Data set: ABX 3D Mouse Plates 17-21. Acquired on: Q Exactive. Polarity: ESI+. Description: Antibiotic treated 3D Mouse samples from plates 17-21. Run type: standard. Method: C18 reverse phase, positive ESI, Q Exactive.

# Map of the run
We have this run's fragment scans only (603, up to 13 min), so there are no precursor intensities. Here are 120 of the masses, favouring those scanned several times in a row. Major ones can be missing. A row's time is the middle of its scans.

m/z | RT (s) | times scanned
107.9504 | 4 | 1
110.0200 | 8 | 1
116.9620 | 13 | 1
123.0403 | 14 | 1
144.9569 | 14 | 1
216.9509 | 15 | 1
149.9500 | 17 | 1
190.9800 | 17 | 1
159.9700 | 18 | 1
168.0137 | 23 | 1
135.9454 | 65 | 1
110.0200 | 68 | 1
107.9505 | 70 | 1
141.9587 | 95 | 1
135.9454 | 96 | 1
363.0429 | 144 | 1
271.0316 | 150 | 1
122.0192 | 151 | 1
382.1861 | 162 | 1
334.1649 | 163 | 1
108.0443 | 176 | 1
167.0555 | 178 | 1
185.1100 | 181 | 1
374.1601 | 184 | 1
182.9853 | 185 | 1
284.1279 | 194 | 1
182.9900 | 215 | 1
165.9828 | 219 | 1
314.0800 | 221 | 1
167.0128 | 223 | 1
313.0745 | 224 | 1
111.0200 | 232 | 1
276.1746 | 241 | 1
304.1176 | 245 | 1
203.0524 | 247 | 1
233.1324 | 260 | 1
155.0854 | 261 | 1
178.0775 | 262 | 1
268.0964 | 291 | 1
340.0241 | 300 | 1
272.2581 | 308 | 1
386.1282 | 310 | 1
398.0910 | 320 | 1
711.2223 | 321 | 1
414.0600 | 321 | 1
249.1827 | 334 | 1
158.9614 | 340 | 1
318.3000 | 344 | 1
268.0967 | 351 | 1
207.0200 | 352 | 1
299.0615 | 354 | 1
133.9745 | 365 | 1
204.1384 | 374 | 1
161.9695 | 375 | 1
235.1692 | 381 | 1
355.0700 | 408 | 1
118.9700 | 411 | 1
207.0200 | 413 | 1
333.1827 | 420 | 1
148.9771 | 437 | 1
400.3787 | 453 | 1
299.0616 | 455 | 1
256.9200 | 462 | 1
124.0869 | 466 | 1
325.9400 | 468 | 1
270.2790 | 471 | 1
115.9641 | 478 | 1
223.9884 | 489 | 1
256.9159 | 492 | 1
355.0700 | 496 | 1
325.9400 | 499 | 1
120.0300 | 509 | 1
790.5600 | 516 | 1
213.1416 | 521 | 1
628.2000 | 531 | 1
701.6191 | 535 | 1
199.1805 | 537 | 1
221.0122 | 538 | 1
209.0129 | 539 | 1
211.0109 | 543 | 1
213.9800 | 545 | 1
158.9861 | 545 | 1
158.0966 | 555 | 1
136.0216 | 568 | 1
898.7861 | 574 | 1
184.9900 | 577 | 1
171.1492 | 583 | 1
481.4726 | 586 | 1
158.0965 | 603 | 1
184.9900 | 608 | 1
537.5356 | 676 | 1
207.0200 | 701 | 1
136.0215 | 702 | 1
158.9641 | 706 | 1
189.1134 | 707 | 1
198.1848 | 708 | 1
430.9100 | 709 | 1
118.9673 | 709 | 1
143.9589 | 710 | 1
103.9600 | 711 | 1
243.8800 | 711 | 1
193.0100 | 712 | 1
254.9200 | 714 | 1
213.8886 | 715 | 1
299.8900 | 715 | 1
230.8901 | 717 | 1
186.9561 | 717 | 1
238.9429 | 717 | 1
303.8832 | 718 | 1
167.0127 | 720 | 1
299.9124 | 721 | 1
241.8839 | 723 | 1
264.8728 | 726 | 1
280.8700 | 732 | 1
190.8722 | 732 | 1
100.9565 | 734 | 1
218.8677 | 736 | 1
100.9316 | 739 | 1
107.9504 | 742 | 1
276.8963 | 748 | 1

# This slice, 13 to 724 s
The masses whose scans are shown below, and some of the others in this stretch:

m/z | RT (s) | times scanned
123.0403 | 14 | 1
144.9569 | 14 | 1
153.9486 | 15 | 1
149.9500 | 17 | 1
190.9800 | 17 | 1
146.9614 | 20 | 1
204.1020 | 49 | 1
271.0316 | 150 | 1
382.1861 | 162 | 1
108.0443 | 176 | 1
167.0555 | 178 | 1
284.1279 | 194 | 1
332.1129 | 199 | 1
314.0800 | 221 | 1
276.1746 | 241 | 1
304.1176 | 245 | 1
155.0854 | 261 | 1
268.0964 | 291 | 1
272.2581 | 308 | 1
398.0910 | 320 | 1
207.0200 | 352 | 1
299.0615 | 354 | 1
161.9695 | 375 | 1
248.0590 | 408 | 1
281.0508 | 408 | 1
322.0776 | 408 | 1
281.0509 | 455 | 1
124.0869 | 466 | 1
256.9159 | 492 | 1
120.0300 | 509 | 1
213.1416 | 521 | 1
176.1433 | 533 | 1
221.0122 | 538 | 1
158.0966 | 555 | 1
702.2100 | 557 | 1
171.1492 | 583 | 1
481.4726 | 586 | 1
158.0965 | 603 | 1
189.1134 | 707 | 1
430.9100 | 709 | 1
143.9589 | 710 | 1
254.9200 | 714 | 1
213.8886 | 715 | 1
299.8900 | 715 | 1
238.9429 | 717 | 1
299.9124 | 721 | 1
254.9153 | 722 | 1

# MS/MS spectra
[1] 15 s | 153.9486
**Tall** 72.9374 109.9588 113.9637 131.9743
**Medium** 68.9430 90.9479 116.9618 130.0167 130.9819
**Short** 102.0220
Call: Reads as inorganic or metal-containing ion. (p = 0.80)

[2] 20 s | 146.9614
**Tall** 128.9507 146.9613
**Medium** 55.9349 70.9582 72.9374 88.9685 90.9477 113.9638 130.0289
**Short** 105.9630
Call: Reads as inorganic or metal-containing ion. (p = 0.80)

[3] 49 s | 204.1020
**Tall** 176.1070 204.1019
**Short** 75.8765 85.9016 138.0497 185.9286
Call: Likely formula C12H13NO2 ([M+H]+, ion C12H14NO2+). (p = 0.72).
Peaks:
  176.1070 = C11H14NO+
  204.1019 = precursor
Ranked candidates for C12H13NO2 [M+H]+:
  4-hydroxy-1,2,7-trimethylindole-3-carbaldehyde, Cc1ccc(O)c2c(C=O)c(C)n(C)c12 (0.12)
  not listed (0.88)

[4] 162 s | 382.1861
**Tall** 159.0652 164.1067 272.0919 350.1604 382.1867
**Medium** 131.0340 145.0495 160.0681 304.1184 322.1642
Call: Formula candidates: C19H28NO7+, score 0.71. Assuming C19H28NO7+: peaks explained: 350.1604 C18H24NO6+, 322.1642 C17H24NO5+, 304.1184 C16H18NO5+, 164.1067 C10H14NO+, 159.0652 C7H11O4+, 145.0495 C6H9O4+, 131.0340 C5H7O4+. Neutral losses: CH4O to 350.1604, C2H4O2 to 322.1642.

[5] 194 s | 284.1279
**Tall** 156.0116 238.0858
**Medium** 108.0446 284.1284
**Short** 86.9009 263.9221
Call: Likely formula C17H17NO3 ([M+H]+, ion C17H18NO3+). (p = 0.76).
Peaks:
  108.0446 = C6H6NO+
  238.0858 = C15H12NO2+
  284.1284 = precursor

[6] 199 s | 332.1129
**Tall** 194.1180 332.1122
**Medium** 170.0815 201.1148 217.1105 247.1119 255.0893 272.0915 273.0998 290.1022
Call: Tentative composition C17H18NO6+. (p = 0.88).
Peaks:
  170.0815 = C8H12NO3+
  201.1148 = C13H15NO+•
  217.1105 = C13H15NO2+•
  255.0893 = C15H13NO3+•
  272.0915 = C15H14NO4+
  273.0998 = C15H15NO4+•
  290.1022 = C15H16NO5+
  332.1122 = precursor

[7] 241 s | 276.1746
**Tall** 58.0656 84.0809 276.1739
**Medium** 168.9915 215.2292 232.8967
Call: Tentative composition C20H22N+. (p = 0.81).
Peaks:
  58.0656 = C3H8N+
  84.0809 = C5H10N+
  276.1739 = precursor

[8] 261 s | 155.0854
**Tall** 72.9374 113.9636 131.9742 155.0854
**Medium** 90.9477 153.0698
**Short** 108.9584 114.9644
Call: Tentative composition C12H11+. This ion alone may not settle the call. Much of the strong signal is not assigned to this ion.

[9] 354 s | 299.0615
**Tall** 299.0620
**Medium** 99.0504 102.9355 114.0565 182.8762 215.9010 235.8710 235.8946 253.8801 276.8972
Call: Reads as inorganic or metal-containing ion. (p = 0.65)

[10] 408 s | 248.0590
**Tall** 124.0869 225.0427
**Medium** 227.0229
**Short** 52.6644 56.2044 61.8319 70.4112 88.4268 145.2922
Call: Reads as siloxane background ion. (p = 0.95)

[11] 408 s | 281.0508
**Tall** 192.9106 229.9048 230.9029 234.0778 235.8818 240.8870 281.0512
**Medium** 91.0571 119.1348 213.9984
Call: Reads as inorganic or metal-containing ion. (p = 0.65)

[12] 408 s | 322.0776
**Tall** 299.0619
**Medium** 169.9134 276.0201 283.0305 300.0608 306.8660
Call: Reads as siloxane background ion. (p = 0.95)

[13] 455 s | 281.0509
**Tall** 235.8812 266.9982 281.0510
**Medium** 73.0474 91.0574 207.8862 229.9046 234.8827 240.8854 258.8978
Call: Reads as inorganic or metal-containing ion. (p = 0.65)

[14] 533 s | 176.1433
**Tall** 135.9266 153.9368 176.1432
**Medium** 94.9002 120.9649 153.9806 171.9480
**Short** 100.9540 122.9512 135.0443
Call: Reads as inorganic or metal-containing ion. A better scan would help confirm this. (p = 0.78)

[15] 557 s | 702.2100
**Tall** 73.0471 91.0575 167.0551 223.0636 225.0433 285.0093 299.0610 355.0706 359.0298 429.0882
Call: Reads as siloxane background ion. (p = 0.95)

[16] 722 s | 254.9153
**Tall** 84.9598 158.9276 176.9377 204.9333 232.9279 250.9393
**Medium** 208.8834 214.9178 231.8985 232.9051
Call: Reads as inorganic or metal-containing ion. (p = 0.80)

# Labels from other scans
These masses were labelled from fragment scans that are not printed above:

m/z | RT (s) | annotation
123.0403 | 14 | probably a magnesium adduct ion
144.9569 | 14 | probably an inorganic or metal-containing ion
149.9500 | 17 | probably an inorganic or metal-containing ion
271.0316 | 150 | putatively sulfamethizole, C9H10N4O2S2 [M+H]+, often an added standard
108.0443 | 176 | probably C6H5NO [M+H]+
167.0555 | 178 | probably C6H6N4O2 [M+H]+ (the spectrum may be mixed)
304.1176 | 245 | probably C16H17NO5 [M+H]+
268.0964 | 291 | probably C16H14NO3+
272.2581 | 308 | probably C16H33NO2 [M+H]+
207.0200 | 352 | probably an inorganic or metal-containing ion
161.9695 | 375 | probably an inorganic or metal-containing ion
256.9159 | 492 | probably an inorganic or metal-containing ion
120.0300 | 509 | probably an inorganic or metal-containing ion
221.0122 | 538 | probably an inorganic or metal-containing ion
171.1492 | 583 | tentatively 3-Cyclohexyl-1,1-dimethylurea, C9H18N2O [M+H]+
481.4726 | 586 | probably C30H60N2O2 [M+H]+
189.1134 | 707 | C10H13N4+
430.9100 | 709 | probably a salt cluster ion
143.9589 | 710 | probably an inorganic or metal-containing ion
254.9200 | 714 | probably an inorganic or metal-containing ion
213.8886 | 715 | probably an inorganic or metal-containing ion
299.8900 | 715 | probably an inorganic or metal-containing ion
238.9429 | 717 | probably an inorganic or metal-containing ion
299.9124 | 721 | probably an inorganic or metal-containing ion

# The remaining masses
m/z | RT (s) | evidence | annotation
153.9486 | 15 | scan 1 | probably an inorganic or metal-containing ion
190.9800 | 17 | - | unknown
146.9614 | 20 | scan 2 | probably an inorganic or metal-containing ion
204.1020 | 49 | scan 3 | probably C12H13NO2 [M+H]+
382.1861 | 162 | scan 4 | unknown
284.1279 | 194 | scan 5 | probably C17H17NO3 [M+H]+
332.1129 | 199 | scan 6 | tentatively C17H18NO6+
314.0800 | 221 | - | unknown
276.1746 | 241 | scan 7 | tentatively C20H22N+
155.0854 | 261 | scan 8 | tentatively C12H11+ (the spectrum may be mixed)
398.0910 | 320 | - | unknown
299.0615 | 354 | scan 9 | probably an inorganic or metal-containing ion
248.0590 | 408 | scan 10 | probably a siloxane background ion
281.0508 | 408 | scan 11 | probably an inorganic or metal-containing ion
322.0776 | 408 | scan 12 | probably a siloxane background ion
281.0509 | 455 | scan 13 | probably an inorganic or metal-containing ion
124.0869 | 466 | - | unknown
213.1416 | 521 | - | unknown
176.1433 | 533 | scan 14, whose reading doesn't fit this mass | unknown
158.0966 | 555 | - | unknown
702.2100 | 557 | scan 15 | probably a siloxane background ion
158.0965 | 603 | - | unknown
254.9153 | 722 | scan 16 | probably an inorganic or metal-containing ion